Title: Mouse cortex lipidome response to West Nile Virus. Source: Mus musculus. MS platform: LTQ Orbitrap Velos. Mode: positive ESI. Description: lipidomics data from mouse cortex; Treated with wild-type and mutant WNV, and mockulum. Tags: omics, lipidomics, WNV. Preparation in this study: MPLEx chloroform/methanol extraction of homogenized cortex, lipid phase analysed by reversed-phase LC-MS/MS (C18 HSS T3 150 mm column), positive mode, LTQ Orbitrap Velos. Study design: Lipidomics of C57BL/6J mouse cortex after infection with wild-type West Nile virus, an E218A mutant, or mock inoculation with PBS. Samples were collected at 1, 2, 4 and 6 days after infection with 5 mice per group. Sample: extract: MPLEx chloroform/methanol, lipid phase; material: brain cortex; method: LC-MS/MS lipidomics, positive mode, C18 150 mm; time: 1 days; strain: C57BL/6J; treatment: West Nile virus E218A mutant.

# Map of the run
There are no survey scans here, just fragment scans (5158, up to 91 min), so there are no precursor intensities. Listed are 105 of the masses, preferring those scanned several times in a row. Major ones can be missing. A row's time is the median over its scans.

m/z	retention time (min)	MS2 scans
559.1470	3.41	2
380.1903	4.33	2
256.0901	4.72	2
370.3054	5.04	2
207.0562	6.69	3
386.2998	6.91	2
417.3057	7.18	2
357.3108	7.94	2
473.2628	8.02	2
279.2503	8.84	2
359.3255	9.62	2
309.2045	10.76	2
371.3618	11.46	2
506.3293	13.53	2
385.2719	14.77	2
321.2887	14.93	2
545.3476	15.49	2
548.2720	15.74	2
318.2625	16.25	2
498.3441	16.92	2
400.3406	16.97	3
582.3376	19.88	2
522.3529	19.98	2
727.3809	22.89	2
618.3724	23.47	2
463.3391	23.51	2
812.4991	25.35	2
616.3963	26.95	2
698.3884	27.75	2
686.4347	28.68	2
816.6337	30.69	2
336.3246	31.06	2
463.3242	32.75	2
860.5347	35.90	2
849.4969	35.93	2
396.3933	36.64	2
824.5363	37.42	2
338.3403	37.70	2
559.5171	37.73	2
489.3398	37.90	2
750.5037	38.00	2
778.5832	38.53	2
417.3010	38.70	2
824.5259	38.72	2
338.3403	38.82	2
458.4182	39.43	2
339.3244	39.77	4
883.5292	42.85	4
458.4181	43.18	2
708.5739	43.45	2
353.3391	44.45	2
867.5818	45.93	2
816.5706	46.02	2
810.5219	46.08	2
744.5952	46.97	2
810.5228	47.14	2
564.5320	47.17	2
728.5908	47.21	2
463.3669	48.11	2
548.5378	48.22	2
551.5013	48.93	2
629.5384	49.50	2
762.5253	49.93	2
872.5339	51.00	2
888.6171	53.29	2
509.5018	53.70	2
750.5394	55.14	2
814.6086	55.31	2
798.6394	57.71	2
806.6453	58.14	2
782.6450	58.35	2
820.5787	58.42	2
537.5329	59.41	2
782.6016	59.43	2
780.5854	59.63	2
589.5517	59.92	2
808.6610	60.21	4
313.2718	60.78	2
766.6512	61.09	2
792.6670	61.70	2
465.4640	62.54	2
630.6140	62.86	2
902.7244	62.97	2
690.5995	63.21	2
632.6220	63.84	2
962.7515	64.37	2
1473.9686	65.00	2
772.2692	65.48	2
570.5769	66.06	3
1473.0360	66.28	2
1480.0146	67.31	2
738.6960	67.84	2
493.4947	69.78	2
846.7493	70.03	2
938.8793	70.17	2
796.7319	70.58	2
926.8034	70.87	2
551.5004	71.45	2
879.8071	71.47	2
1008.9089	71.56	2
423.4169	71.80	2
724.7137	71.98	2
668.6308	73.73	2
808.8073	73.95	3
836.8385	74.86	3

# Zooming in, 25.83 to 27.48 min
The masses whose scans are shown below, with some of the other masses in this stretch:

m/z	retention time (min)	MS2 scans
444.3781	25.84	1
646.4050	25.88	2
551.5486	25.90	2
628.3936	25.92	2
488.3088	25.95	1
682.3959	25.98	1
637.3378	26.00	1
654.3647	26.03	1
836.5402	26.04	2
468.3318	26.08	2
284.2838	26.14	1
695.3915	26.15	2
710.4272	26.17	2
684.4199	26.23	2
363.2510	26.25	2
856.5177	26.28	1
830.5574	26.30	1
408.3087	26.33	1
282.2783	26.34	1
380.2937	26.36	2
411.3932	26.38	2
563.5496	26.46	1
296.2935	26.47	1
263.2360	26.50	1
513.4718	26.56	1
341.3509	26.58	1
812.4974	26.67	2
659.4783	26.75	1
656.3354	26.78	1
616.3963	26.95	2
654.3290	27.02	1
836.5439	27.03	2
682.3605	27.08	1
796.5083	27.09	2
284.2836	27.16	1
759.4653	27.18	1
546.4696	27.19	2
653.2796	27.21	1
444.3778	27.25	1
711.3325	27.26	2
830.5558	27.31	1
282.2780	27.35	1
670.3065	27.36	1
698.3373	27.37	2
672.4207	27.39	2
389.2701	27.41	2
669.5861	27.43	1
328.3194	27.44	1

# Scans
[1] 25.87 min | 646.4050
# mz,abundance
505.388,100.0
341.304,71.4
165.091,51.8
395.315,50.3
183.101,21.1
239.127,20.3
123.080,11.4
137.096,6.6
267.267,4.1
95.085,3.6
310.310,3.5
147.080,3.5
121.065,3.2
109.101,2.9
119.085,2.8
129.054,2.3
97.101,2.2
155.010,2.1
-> Best ion formula, uncertain: C33H61NO9P+. (p = 0.77).
Annotated peaks:
  m/z 505.388 C31H53O5+ (C2H8NO4P lost)
  m/z 395.315 C24H43O4+
  m/z 341.304 C21H41O3+
  m/z 267.267 C18H35O+
  m/z 239.127 C13H19O4+
  m/z 183.101 C10H15O3+
  m/z 165.091 C10H13O2+
  m/z 137.096 C9H13O+
  m/z 123.080 C8H11O+

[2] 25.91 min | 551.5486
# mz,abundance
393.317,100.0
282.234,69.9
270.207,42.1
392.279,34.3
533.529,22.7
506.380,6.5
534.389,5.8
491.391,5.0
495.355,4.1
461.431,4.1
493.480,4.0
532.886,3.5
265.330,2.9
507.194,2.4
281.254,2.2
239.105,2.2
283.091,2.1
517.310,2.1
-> Best ion formula, uncertain: C35H71N2O2+. A better scan would help confirm this.

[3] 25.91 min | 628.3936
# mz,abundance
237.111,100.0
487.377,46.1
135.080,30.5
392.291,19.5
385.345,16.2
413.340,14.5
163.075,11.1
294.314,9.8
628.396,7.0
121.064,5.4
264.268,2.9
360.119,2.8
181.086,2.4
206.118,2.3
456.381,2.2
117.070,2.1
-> [M+H]+ of PE 28:4, C33H58NO8P (rule-based lipid annotation).
Annotated peaks:
  m/z 628.396 precursor
  m/z 487.377 C31H51O4+ (C2H8NO4P lost)
  m/z 413.340 C28H45O2+
  m/z 392.291 C20H43NO4P+
  m/z 385.345 C27H45O+
  m/z 294.314 C20H40N+
  m/z 237.111 C13H17O4+
  m/z 163.075 C10H11O2+
  m/z 135.080 C9H11O+
  m/z 121.064 C8H9O+

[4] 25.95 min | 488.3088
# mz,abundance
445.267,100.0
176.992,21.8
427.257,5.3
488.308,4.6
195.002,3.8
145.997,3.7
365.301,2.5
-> Likely the lipid LPE O-18:1 (C23H48NO6P, [M+Na]+). (p = 0.72).
Annotated peaks:
  m/z 488.308 precursor
  m/z 445.267 C21H43NaO6P+ (C2H5N lost)
  m/z 427.257 C21H41NaO5P+ (C2H7NO lost)
  m/z 176.992 C3H7NaO5P+

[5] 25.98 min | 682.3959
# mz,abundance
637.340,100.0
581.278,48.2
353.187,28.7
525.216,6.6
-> Mass differences fit C2H7N to 637.340. Candidate ion formulas, none certain: C30H61NNaO14+, score 0.13. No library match.

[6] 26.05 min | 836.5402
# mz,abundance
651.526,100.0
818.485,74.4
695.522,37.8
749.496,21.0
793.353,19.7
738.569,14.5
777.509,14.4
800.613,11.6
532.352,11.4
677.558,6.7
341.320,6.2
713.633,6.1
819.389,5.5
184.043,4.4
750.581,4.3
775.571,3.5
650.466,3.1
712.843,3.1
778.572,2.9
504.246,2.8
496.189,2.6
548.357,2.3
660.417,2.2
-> Likely the lipid PS 40:6 (C46H78NO10P, [M+H]+).

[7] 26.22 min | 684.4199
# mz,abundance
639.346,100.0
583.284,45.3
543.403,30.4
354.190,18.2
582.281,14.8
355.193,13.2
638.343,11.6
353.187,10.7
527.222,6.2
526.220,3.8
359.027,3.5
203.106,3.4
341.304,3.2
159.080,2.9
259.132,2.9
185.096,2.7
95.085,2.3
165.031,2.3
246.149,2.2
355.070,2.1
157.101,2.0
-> Best ion formula, uncertain: C36H63NO9P+. A better scan would help confirm this. Much of the strong signal is not assigned to this ion.

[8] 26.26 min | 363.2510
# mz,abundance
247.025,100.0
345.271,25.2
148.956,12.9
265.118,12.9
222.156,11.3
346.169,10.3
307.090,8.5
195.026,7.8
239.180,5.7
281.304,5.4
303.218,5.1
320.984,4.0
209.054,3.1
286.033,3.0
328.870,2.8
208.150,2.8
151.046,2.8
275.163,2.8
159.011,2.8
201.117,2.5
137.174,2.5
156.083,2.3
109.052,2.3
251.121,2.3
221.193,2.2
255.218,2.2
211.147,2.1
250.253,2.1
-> The ion is C22H35O4+. A better scan would help confirm this. Much of the strong signal is not assigned to this ion.

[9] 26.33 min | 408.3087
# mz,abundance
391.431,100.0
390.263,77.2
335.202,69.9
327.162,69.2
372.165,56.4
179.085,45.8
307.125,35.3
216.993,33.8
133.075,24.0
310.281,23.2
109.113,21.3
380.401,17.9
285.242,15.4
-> Best ion formula, uncertain: C24H42NO4+. A better scan would help confirm this.

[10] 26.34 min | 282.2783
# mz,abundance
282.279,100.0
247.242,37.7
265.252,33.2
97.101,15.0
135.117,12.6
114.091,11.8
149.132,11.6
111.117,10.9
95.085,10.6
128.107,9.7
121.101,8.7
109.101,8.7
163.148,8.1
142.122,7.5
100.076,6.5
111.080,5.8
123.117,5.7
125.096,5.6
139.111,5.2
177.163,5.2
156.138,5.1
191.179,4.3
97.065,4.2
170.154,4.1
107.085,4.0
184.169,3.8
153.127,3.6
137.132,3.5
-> Tentatively the lipid FA 18:1 amide (C18H35NO, [M+H]+). (p = 0.53).
Annotated peaks:
  m/z 282.279 precursor
  m/z 265.252 C18H33O+ (NH3 lost)
  m/z 247.242 C18H31+ (H2O + NH3 lost)
  m/z 184.169 C11H22NO+ (C7H14 lost)
  m/z 170.154 C10H20NO+ (C8H16 lost)
  m/z 156.138 C9H18NO+ (C9H18 lost)
  m/z 153.127 C10H17O+ (C8H19N lost)
  m/z 149.132 C11H17+
  m/z 142.122 C8H16NO+ (C10H20 lost)
  m/z 139.111 C9H15O+ (C9H21N lost)
  m/z 137.132 C10H17+ (C8H19NO lost)
  m/z 135.117 C10H15+
  m/z 128.107 C7H14NO+ (C11H22 lost)
  m/z 125.096 C8H13O+ (C10H23N lost)
  m/z 123.117 C9H15+ (C9H21NO lost)
  m/z 121.101 C9H13+
  m/z 114.091 C6H12NO+ (C12H24 lost)
  m/z 111.117 C8H15+ (C10H21NO lost)
  m/z 111.080 C7H11O+ (C11H25N lost)
  m/z 109.101 C8H13+ (C10H23NO lost)
  m/z 107.085 C8H11+
  m/z 100.076 C5H10NO+ (C13H26 lost)
  m/z 97.101 C7H13+ (C11H23NO lost)
  m/z 97.065 C6H9O+ (C12H27N lost)
  m/z 95.085 C7H11+ (C11H25NO lost)

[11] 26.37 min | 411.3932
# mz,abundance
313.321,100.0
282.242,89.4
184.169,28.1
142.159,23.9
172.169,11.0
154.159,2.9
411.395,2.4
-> Ion C25H51N2O2+, likely [M+H]+ of C25H50N2O2; structure open. (p = 0.72). Class: Fatty Acyls.
Annotated peaks:
  m/z 411.395 precursor
  m/z 313.321 C19H41N2O+ (C6H10O lost)
  m/z 282.242 C17H32NO2+ (C8H19N lost)
  m/z 184.169 C11H22NO+
  m/z 172.169 C10H22NO+
  m/z 142.159 C9H20N+

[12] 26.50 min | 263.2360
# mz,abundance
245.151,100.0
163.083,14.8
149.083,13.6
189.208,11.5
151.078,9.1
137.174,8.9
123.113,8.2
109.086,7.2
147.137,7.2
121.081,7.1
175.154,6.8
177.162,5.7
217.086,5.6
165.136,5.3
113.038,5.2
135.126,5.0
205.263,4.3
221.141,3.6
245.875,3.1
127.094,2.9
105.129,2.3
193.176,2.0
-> The ion is C18H31O+. A better scan would help confirm this. Much of the strong signal is not assigned to this ion.

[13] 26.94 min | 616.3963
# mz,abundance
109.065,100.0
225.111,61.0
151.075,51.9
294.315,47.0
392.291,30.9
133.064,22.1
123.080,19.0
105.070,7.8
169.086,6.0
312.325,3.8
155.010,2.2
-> Best ion formula, uncertain: C32H59NO8P+.
Annotated peaks:
  m/z 392.291 C20H43NO4P+
  m/z 294.315 C20H40N+
  m/z 225.111 C12H17O4+
  m/z 169.086 C9H13O3+
  m/z 151.075 C9H11O2+
  m/z 133.064 C9H9O+
  m/z 123.080 C8H11O+
  m/z 109.065 C7H9O+
  m/z 105.070 C8H9+

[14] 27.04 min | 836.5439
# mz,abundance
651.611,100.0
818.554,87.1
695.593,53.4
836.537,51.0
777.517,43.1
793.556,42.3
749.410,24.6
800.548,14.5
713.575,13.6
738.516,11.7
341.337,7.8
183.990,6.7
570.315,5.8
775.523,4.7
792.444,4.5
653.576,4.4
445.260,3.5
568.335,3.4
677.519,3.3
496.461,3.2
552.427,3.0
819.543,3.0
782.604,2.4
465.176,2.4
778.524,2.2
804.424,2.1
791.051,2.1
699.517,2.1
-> Best ion formula, uncertain: C46H79NO10P+. A better scan would help confirm this. Much of the strong signal is not assigned to this ion.

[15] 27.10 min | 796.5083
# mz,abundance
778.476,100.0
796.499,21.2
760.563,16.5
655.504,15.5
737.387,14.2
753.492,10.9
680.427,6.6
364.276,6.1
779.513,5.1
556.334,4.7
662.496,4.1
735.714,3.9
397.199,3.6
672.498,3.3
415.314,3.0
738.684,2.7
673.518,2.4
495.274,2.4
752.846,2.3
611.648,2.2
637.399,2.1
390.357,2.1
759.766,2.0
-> The ion is C43H75NO10P+. (p = 0.94). Class: Glycerophospholipids. A better scan would help confirm this.
Annotated peaks:
  m/z 778.476 C43H71O10P+•
  m/z 753.492 C41H72NO9P+•
  m/z 680.427 C37H63NO8P+ (C6H12O2 lost)
  m/z 662.496 C39H68NO7+ (C4H7O3P lost)
  m/z 655.504 C38H72O6P+ (C5H3NO4 lost)

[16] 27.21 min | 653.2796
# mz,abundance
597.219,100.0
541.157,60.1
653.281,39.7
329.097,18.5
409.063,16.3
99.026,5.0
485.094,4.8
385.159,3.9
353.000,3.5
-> Mass differences fit C4H8 to 597.219. Candidate ion formulas, none certain: C36H42N2NaO8+, score 0.10. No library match.

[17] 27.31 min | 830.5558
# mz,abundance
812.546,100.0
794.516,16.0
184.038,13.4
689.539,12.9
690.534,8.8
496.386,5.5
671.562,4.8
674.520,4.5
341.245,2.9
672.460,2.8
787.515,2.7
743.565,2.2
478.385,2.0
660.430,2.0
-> Mass differences fit H2O to 812.546, C2H8NO4P to 689.539. No formula scored well. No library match.

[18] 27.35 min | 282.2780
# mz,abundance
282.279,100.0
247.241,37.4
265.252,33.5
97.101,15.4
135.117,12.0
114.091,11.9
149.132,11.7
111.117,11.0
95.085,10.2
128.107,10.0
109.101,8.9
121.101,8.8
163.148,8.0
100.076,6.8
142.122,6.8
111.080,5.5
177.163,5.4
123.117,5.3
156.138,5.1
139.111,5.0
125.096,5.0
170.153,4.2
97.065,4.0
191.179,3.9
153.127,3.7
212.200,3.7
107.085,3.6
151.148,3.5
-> Tentatively the lipid FA 18:1 amide (C18H35NO, [M+H]+). (p = 0.50).
Annotated peaks:
  m/z 282.279 precursor
  m/z 265.252 C18H33O+ (NH3 lost)
  m/z 247.241 C18H31+ (H2O + NH3 lost)
  m/z 212.200 C13H26NO+ (C5H10 lost)
  m/z 170.153 C10H20NO+ (C8H16 lost)
  m/z 156.138 C9H18NO+ (C9H18 lost)
  m/z 153.127 C10H17O+ (C8H19N lost)
  m/z 151.148 C11H19+ (C7H17NO lost)
  m/z 149.132 C11H17+
  m/z 142.122 C8H16NO+ (C10H20 lost)
  m/z 139.111 C9H15O+ (C9H21N lost)
  m/z 135.117 C10H15+
  m/z 128.107 C7H14NO+ (C11H22 lost)
  m/z 125.096 C8H13O+ (C10H23N lost)
  m/z 123.117 C9H15+ (C9H21NO lost)
  m/z 121.101 C9H13+
  m/z 114.091 C6H12NO+ (C12H24 lost)
  m/z 111.117 C8H15+ (C10H21NO lost)
  m/z 111.080 C7H11O+ (C11H25N lost)
  m/z 109.101 C8H13+ (C10H23NO lost)
  m/z 107.085 C8H11+
  m/z 100.076 C5H10NO+ (C13H26 lost)
  m/z 97.101 C7H13+ (C11H23NO lost)
  m/z 97.065 C6H9O+ (C12H27N lost)
  m/z 95.085 C7H11+ (C11H25NO lost)

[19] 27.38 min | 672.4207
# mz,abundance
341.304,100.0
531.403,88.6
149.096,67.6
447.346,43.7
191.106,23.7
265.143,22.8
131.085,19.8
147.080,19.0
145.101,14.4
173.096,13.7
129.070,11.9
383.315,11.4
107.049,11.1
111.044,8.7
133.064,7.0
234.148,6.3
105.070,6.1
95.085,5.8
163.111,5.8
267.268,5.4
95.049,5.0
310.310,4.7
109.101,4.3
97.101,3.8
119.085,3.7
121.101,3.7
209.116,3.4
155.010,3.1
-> Mass differences fit C2H8NO4P to 531.403. Fragments with one fitting formula: 163.111 C11H15O+, 145.101 C11H13+, 131.085 C10H11+, 129.070 C10H9+, 111.044 C6H7O2+, 107.049 C7H7O+, 105.070 C8H9+, 95.085 C7H11+, 95.049 C6H7O+. Candidate ion formulas, none certain: C35H63NO9P+, score 0.47. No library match.

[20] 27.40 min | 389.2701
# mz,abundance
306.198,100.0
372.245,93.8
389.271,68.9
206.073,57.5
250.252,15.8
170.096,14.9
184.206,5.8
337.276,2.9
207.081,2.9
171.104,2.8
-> Mass differences fit NH3 to 372.245. Fragments with one fitting formula: 170.096 C12H12N+. Candidate ion formulas, none certain: C24H38ClN2+, score 0.42. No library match.

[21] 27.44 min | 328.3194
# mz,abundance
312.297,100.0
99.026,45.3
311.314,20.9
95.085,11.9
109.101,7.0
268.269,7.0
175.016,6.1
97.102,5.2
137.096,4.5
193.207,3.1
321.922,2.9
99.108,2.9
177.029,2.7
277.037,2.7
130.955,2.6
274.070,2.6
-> Best ion formula, uncertain: C20H42NO2+. Much of the strong signal is not assigned to this ion.

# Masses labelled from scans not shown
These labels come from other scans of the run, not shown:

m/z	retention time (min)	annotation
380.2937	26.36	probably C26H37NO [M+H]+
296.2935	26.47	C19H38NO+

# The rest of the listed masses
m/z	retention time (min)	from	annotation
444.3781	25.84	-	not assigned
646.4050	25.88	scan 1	tentatively C33H61NO9P+
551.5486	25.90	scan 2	tentatively C35H71N2O2+
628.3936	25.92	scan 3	PE 28:4, C33H58NO8P [M+H]+
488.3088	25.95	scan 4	likely LPE O-18:1, C23H48NO6P [M+Na]+
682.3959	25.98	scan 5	not assigned
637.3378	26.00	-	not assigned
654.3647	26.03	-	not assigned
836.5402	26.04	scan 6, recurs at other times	likely PS 40:6, C46H78NO10P [M+H]+ (perhaps background, or a peak's tail)
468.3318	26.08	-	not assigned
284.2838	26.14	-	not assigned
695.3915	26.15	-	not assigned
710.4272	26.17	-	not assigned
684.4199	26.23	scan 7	tentatively C36H63NO9P+ (the spectrum may be mixed)
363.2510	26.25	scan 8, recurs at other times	probably C22H35O4+ (the spectrum may be mixed) (perhaps background, or a peak's tail)
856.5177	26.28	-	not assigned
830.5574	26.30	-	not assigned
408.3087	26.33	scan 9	tentatively C24H42NO4+
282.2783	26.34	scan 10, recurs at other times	tentatively FA 18:1 amide, C18H35NO [M+H]+, usually a lab contaminant (perhaps background, or a peak's tail)
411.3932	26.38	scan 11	probably C25H50N2O2 [M+H]+
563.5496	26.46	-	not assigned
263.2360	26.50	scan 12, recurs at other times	probably C18H31O+ (the spectrum may be mixed) (perhaps background, or a peak's tail)
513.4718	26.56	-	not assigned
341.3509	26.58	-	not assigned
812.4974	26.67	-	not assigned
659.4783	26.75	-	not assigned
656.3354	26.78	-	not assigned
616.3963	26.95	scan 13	tentatively C32H59NO8P+
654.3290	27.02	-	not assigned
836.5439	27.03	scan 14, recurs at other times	tentatively C46H79NO10P+ (the spectrum may be mixed) (perhaps background, or a peak's tail)
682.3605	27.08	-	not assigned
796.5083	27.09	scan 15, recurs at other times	probably C43H75NO10P+ (perhaps background, or a peak's tail)
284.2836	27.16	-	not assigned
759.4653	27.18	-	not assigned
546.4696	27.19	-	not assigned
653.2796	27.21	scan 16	not assigned
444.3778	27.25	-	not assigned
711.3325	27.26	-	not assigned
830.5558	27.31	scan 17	not assigned
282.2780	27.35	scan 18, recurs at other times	tentatively FA 18:1 amide, C18H35NO [M+H]+, usually a lab contaminant (perhaps background, or a peak's tail)
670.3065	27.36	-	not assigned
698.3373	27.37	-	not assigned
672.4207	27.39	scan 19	not assigned
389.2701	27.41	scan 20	not assigned
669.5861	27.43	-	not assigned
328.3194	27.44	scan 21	tentatively C20H42NO2+ (the spectrum may be mixed)